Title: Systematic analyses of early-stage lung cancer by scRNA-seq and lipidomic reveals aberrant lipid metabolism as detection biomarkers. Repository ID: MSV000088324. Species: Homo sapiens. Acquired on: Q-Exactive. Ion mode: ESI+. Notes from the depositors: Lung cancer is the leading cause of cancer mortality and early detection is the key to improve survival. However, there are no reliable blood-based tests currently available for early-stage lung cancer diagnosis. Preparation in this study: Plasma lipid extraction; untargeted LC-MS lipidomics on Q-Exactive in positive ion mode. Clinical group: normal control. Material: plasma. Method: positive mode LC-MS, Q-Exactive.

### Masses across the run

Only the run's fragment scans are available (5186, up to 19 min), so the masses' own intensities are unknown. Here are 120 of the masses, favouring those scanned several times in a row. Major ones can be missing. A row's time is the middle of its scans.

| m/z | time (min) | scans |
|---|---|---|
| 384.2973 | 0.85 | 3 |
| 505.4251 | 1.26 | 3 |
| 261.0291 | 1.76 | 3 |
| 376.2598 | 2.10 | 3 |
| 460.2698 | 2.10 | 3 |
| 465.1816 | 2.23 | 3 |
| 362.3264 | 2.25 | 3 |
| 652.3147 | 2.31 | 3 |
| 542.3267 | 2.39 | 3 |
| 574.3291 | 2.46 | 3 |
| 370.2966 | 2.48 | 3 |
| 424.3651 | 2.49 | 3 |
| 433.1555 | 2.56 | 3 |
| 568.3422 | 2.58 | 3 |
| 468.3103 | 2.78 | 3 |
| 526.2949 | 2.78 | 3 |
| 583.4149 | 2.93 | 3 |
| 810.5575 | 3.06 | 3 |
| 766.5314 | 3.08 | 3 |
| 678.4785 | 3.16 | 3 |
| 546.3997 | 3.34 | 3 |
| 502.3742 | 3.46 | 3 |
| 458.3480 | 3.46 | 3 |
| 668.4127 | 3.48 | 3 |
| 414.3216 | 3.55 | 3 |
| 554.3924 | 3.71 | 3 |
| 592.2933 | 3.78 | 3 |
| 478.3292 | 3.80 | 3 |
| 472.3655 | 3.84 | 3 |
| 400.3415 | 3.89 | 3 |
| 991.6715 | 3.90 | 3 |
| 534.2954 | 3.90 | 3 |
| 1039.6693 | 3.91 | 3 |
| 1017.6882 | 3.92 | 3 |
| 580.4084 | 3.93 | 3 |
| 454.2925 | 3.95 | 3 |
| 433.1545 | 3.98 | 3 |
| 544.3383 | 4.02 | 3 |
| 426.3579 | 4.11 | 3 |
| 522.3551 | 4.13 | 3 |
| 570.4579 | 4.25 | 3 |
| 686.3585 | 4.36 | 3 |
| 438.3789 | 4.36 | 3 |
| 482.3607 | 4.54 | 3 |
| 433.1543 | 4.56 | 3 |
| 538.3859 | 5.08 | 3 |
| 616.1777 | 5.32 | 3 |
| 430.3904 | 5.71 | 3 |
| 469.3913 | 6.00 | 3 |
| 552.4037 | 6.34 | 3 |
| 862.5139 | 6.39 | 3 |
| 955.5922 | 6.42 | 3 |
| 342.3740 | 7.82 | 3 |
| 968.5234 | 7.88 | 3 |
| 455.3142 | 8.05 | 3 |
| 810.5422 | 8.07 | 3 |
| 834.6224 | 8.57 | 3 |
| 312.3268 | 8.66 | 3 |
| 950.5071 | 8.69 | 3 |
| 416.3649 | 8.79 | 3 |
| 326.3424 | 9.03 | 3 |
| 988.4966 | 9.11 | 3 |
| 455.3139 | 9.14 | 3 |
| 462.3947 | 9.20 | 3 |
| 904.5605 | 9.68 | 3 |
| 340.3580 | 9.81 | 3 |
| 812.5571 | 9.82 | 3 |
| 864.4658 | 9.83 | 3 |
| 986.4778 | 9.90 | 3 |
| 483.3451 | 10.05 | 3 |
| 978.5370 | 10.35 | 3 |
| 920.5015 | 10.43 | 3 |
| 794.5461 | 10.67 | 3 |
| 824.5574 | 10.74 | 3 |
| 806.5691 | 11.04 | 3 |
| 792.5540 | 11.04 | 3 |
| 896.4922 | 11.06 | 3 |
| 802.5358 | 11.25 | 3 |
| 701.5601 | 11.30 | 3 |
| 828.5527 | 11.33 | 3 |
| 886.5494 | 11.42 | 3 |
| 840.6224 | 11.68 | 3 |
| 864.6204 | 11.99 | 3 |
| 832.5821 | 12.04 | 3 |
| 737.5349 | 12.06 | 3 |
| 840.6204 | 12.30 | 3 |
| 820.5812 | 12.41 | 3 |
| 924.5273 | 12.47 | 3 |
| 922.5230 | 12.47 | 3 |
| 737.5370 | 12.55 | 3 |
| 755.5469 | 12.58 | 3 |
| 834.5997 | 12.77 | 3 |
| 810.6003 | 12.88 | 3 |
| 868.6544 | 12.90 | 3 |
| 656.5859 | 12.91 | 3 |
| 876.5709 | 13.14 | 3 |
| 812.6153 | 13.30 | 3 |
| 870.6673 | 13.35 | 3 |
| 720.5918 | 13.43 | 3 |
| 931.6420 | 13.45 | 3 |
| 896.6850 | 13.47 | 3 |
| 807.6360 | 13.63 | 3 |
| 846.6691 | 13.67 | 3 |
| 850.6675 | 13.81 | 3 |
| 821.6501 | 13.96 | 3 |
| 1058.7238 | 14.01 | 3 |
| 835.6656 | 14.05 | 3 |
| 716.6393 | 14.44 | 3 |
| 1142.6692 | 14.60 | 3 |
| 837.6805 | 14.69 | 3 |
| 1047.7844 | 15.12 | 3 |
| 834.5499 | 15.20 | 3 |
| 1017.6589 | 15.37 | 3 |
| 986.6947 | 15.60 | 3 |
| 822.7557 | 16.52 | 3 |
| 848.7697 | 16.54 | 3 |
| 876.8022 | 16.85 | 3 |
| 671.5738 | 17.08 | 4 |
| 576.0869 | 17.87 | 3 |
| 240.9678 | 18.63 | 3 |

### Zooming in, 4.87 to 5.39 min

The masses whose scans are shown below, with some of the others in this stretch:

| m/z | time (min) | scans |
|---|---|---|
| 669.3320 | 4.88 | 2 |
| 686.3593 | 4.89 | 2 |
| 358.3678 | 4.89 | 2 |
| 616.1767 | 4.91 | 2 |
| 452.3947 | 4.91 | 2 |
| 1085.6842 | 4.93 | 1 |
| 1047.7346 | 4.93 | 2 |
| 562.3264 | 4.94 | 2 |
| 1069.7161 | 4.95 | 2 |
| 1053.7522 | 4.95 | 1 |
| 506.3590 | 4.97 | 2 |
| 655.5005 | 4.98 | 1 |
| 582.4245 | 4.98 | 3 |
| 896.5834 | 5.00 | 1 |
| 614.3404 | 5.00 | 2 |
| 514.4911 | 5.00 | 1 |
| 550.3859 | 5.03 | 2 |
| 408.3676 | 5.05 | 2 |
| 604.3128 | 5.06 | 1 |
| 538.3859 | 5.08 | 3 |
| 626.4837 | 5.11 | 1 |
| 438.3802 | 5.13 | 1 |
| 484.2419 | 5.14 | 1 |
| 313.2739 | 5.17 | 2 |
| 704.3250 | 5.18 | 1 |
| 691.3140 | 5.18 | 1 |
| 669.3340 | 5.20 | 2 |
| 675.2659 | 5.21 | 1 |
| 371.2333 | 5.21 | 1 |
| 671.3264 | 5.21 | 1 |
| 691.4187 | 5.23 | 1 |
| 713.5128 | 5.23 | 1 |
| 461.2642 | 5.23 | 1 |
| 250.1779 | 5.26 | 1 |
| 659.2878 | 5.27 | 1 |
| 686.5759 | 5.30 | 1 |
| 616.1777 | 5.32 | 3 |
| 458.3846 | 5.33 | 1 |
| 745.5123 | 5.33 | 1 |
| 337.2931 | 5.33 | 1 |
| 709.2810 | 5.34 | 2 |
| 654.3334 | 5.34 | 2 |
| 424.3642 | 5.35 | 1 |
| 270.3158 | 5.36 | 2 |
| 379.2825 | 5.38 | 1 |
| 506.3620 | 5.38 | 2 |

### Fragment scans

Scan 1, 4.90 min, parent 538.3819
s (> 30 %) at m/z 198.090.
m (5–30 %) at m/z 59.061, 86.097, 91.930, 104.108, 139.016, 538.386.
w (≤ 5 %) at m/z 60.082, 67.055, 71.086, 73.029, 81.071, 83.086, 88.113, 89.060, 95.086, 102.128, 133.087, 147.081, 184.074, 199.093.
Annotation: Low-mass fragments fit 104.108 C5H14NO+, 86.097 C5H12N+, 59.061 C2H7N2+. No confident formula. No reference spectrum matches.

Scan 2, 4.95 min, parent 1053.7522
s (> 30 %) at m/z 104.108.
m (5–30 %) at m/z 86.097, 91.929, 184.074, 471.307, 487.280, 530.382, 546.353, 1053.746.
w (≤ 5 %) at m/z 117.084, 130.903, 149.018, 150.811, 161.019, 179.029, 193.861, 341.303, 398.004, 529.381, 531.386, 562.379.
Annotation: Low-mass fragments fit 104.108 C5H14NO+, 86.097 C5H12N+. No confident formula. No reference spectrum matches.

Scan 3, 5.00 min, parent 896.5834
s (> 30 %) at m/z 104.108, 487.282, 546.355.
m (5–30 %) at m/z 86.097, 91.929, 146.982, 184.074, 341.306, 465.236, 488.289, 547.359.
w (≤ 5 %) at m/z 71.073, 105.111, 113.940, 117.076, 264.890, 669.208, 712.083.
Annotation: Low-mass fragments fit 104.108 C5H14NO+, 86.097 C5H12N+. No confident formula. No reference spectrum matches.

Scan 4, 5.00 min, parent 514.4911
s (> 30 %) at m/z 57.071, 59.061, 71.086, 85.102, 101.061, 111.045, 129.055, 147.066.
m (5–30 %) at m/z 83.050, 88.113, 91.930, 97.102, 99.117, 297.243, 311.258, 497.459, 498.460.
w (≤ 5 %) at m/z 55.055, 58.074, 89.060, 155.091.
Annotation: Low-mass fragments fit 99.117 C7H15+, 97.102 C7H13+, 88.113 C5H14N+, 85.102 C6H13+, 71.086 C5H11+, 59.061 C2H7N2+, 57.071 C4H9+. No confident formula. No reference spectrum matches.

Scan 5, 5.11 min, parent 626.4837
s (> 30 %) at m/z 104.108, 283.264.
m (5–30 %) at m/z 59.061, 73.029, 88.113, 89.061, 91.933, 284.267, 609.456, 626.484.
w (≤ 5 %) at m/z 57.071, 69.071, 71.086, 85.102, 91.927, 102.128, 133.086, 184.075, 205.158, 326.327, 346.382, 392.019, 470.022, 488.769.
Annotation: Ion formula C32H68NO10+; adduct and structure open. Estimated probability 0.99.
Fragment ions:
- 626.484 precursor
- 283.264 C18H35O2+
- 89.061 C4H9O2+
- 73.029 C3H5O2+

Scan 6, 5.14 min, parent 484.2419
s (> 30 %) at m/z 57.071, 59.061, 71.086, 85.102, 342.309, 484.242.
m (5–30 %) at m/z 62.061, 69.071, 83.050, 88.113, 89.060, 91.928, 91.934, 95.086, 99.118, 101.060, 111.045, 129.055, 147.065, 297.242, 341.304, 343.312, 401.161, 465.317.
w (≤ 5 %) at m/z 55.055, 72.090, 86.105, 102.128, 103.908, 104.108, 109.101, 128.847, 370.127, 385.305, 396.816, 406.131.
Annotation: Low-mass fragments fit 99.118 C7H15+, 95.086 C7H11+, 89.060 C4H9O2+, 88.113 C5H14N+, 85.102 C6H13+, 71.086 C5H11+, 69.071 C5H9+, 62.061 C2H8NO+, 59.061 C2H7N2+, 57.071 C4H9+. No confident formula. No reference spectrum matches.

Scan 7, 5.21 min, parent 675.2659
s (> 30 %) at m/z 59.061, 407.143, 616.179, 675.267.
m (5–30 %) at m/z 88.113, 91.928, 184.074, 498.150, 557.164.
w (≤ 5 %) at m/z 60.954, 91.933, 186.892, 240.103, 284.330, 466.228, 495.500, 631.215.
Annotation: Tentative composition C33H50KO8P2+. This ion alone may not settle the call.

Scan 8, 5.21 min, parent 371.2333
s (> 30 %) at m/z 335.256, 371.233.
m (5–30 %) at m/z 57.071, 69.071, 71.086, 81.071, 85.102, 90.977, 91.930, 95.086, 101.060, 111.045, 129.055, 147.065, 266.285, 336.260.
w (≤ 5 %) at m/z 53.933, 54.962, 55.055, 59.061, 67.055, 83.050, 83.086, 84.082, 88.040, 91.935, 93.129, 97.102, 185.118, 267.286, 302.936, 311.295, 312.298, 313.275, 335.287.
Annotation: Likely formula C19H37ClO3 ([M+Na]+, ion C19H37ClNaO3+). Estimated probability 0.90.
Candidates for C19H37ClO3 [M+Na]+, with the chance of each:
- methyl 9-chloro-10-hydroxyoctadecanoate, CCCCCCCCC(O)C(Cl)CCCCCCCC(=O)OC 11%
- methyl 10-chloro-9-hydroxyoctadecanoate, CCCCCCCCC(Cl)C(O)CCCCCCCC(=O)OC 9%
- (3-chloro-2-hydroxypropyl) hexadecanoate, CCCCCCCCCCCCCCCC(=O)OCC(O)CCl 8%
- methyl 11-chloro-12-hydroxyoctadecanoate, CCCCCCC(O)C(Cl)CCCCCCCCCC(=O)OC 6%
- methyl 12-chloro-11-hydroxyoctadecanoate, CCCCCCC(Cl)C(O)CCCCCCCCCC(=O)OC 5%
- not listed 61%
Fragment ions:
- 371.233 precursor
- 335.256 C19H36NaO3+
- 101.060 C5H9O2+
- 95.086 C7H11+
- 85.102 C6H13+
- 81.071 C6H9+
- 71.086 C5H11+
- 69.071 C5H9+
- 57.071 C4H9+

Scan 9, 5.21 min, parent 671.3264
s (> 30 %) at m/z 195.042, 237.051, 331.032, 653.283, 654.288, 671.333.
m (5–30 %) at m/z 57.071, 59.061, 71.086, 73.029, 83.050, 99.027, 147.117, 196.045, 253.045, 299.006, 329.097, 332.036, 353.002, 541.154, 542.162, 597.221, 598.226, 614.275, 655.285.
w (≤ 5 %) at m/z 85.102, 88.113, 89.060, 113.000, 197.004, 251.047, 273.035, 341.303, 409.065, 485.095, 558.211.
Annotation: Low-mass fragments fit 73.029 C3H5O2+, 71.086 C5H11+, 59.061 C2H7N2+, 57.071 C4H9+. No confident formula. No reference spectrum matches.

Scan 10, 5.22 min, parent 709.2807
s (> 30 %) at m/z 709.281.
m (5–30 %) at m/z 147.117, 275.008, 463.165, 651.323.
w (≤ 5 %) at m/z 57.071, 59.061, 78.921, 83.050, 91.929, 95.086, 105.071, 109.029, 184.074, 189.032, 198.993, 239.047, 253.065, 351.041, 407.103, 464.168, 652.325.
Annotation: Low-mass fragments fit 59.061 C2H7N2+, 57.071 C4H9+. No confident formula. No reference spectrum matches.

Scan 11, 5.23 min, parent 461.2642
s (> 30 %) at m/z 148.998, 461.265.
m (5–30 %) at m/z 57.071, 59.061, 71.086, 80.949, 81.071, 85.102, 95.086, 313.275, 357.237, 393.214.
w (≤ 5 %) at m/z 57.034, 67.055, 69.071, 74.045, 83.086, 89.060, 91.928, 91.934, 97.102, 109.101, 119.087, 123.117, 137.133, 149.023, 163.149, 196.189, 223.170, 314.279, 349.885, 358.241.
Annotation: Tentatively CCCCCCCCCCCCCCCC(=O)OCC(O)COP(=O)(OC)OC or a related isomer (C21H43O7P, [M+Na]+). Estimated probability 0.51.
Candidates for C21H43O7P [M+Na]+, with the chance of each:
- CCCCCCCCCCCCCCCC(=O)OCC(O)COP(=O)(OC)OC 41%
- CCCCCCCCCCCCCCCC(=O)OCC(O)COP(=O)(O)OCC 17%
- not listed 42%
Fragment ions:
- 461.265 precursor
- 313.275 C19H37O3+
- 148.998 C2H7NaO4P+
- 95.086 C7H11+
- 85.102 C6H13+
- 83.086 C6H11+
- 81.071 C6H9+
- 71.086 C5H11+
- 57.071 C4H9+

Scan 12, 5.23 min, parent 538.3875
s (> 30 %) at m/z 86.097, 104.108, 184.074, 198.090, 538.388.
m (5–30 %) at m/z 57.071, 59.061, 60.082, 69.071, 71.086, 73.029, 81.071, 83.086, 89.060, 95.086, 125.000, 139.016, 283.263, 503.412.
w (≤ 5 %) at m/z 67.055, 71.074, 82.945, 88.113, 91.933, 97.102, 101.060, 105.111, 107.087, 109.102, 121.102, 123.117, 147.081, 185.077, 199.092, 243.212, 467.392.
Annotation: Level 3: LPC 19:0 | C27H56NO7P | [M+H]+.
Fragment ions:
- 538.388 precursor
- 283.263 C18H35O2+
- 198.090 C6H17NO4P+
- 184.074 C5H15NO4P+
- 147.081 C10H11O+
- 139.016 C3H8O4P+
- 125.000 C2H6O4P+
- 104.108 C5H14NO+
- 95.086 C7H11+
- 86.097 C5H12N+
- 83.086 C6H11+
- 81.071 C6H9+
- 73.029 C3H5O2+
- 71.086 C5H11+
- 69.071 C5H9+
- 60.082 C3H10N+
- 57.071 C4H9+

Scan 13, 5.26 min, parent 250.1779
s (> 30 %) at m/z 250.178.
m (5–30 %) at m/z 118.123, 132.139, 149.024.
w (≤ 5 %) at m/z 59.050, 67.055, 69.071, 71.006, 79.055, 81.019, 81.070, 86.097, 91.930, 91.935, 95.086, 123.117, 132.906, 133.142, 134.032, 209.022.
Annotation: Ion formula C13H25NNaO2+; adduct and structure open. This ion alone may not settle the call. Estimated probability 0.96.
Fragment ions:
- 250.178 precursor
- 132.139 C7H18NO+
- 118.123 C6H16NO+
- 95.086 C7H11+
- 86.097 C5H12N+
- 81.070 C6H9+
- 67.055 C5H7+

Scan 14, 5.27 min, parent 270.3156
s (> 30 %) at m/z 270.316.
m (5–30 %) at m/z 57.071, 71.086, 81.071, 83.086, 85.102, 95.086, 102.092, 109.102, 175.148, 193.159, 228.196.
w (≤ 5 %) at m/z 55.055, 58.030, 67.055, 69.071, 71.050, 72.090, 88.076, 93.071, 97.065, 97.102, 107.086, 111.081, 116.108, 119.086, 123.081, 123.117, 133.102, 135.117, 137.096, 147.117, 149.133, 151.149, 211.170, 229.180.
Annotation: Ion formula C18H40N+; adduct and structure open. Estimated probability 0.98. Class: Organonitrogen compounds.
Fragment ions:
- 270.316 precursor
- 97.102 C7H13+
- 85.102 C6H13+
- 83.086 C6H11+
- 71.086 C5H11+
- 69.071 C5H9+
- 57.071 C4H9+
- 55.055 C4H7+

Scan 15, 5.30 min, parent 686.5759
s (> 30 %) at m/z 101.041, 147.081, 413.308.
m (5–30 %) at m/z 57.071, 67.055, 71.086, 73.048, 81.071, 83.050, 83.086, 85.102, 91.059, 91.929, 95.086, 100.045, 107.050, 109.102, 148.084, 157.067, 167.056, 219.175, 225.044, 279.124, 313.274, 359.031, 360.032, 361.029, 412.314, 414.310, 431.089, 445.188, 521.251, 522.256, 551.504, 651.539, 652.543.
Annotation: DG 16:0_24:6, C43H72O5, [M+NH4]+; diacylglycerol by its class-specific fragments.
Fragment ions:
- 651.539 C43H71O4+
- 551.504 C35H67O4+
- 413.308 C27H41O3+
- 313.274 C19H37O3+
- 279.124 C15H19O5+
- 219.175 C15H23O+
- 157.067 C11H9O+
- 147.081 C10H11O+
- 109.102 C8H13+
- 107.050 C7H7O+
- 95.086 C7H11+
- 85.102 C6H13+
- 83.086 C6H11+
- 83.050 C5H7O+
- 81.071 C6H9+
- 71.086 C5H11+
- 67.055 C5H7+
- 57.071 C4H9+

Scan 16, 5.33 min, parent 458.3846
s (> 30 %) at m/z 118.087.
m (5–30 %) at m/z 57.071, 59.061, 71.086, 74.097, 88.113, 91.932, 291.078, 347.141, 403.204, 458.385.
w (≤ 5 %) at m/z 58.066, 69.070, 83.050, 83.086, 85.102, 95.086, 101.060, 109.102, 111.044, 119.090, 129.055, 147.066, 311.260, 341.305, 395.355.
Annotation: Tentative composition C26H52NO5+. The call may need more than this one scan. Estimated probability 0.60.
Fragment ions:
- 458.385 precursor
- 118.087 C5H12NO2+
- 88.113 C5H14N+
- 74.097 C4H12N+
- 71.086 C5H11+
- 57.071 C4H9+

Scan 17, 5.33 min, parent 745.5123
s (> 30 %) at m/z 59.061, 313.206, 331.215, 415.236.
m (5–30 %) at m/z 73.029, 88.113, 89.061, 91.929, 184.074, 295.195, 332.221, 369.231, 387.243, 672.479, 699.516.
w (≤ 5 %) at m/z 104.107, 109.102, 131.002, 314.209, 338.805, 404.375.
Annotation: Low-mass fragments fit 89.061 C4H9O2+, 88.113 C5H14N+, 73.029 C3H5O2+, 59.061 C2H7N2+. No confident formula. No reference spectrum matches.

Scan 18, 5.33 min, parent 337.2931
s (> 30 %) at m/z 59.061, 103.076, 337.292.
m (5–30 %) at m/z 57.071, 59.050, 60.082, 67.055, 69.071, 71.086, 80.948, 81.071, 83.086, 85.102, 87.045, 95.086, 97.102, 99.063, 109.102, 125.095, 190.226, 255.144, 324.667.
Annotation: Low-mass fragments fit 109.102 C8H13+, 97.102 C7H13+, 95.086 C7H11+, 87.045 C4H7O2+, 85.102 C6H13+, 83.086 C6H11+, 81.071 C6H9+, 71.086 C5H11+, 69.071 C5H9+, 67.055 C5H7+, 60.082 C3H10N+, 59.061 C2H7N2+, 59.050 C3H7O+, 57.071 C4H9+. No confident formula. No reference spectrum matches.

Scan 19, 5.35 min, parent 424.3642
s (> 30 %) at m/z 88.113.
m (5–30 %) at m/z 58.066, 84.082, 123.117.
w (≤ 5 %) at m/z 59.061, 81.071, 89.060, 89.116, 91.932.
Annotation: Low-mass fragments fit 88.113 C5H14N+, 84.082 C5H10N+, 58.066 C3H8N+. Candidate ion formulas, none certain: C26H50NOS+, score 0.09. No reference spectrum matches.

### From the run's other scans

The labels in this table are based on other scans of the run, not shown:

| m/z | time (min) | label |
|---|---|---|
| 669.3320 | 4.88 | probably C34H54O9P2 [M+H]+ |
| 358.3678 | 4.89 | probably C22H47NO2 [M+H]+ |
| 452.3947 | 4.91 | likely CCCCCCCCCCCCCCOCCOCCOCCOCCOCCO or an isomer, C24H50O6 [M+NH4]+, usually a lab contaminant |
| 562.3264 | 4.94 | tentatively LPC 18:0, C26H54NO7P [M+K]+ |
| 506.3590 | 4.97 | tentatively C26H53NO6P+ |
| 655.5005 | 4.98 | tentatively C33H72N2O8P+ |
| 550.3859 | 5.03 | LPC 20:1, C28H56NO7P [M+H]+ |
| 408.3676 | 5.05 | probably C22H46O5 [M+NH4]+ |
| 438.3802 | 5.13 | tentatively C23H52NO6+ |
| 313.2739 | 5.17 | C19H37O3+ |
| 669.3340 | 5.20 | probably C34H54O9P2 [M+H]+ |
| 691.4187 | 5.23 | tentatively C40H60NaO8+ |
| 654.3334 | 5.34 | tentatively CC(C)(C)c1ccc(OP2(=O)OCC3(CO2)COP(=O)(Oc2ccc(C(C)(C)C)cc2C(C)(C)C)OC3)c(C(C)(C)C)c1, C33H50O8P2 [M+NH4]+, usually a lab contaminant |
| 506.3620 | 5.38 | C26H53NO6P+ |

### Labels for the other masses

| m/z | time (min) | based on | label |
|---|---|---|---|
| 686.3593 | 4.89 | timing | probably [M+NH4]+ of the molecule that gives 669.3320 (C34H54O9P2) |
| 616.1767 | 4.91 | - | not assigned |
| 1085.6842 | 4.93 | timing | probably [2M+K]+ of the molecule that gives 562.3264 (tentatively LPC 18:0) |
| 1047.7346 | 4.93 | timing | probably [2M+H]+ of the molecule that gives 562.3264 (tentatively LPC 18:0) |
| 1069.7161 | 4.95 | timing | probably [2M+Na]+ of the molecule that gives 562.3264 (tentatively LPC 18:0) |
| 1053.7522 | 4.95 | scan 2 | not assigned |
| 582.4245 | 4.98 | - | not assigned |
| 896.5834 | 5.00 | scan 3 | not assigned |
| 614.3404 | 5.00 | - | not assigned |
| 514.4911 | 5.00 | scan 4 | not assigned |
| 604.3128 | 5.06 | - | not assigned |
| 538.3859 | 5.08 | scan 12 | LPC 19:0, C27H56NO7P [M+H]+ |
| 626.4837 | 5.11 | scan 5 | C32H68NO10+ |
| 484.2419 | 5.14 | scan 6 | not assigned |
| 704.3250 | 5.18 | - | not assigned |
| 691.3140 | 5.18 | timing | probably [M+Na]+ of the molecule that gives 669.3340 (C34H54O9P2) |
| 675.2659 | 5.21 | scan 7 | tentatively C33H50KO8P2+ |
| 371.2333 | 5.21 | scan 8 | probably C19H37ClO3 [M+Na]+ |
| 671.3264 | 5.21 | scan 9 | not assigned |
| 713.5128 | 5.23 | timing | probably [M+2Na-H]+ of the molecule that gives 686.5759 (DG 16:0_24:6) |
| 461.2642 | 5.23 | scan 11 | tentatively CCCCCCCCCCCCCCCC(=O)OCC(O)COP(=O)(OC)OC or an isomer, C21H43O7P [M+Na]+ |
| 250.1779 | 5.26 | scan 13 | probably C13H25NNaO2+ |
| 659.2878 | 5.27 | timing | probably [M+Na]+ of the molecule that gives 654.3334 (C33H50O8P2), usually a lab contaminant |
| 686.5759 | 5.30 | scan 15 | DG 16:0_24:6, C43H72O5 [M+NH4]+ |
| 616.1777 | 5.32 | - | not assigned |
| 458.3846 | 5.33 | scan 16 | tentatively C26H52NO5+ |
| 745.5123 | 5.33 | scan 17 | not assigned |
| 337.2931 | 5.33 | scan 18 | not assigned |
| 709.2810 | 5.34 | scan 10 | not assigned |
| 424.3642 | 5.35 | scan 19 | not assigned |
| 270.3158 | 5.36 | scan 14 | C18H40N+ |
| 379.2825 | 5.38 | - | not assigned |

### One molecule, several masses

- At 4.88 min, 2 masses probably come from one molecule, C34H54O9P2: 669.3320 [M+H]+ and 686.3593 [M+NH4]+.
- At 4.94 min, 4 masses probably come from one molecule, tentatively LPC 18:0 (C26H54NO7P): 562.3264 [M+K]+, 1047.7346 [2M+H]+, 1069.7161 [2M+Na]+ and 1085.6842 [2M+K]+.
- At 5.20 min, 2 masses probably come from one molecule, C34H54O9P2: 669.3340 [M+H]+ and 691.3140 [M+Na]+.
- At 5.30 min, 2 masses probably come from one molecule, DG 16:0_24:6 (C43H72O5): 686.5759 [M+NH4]+ and 713.5128 [M+2Na-H]+.
- At 5.34 min, 2 masses probably come from one molecule, tentatively CC(C)(C)c1ccc(OP2(=O)OCC3(CO2)COP(=O)(Oc2ccc(C(C)(C)C)cc2C(C)(C)C)OC3)c(C(C)(C)C)c1 (C33H50O8P2), usually a lab contaminant: 654.3334 [M+NH4]+ and 659.2878 [M+Na]+.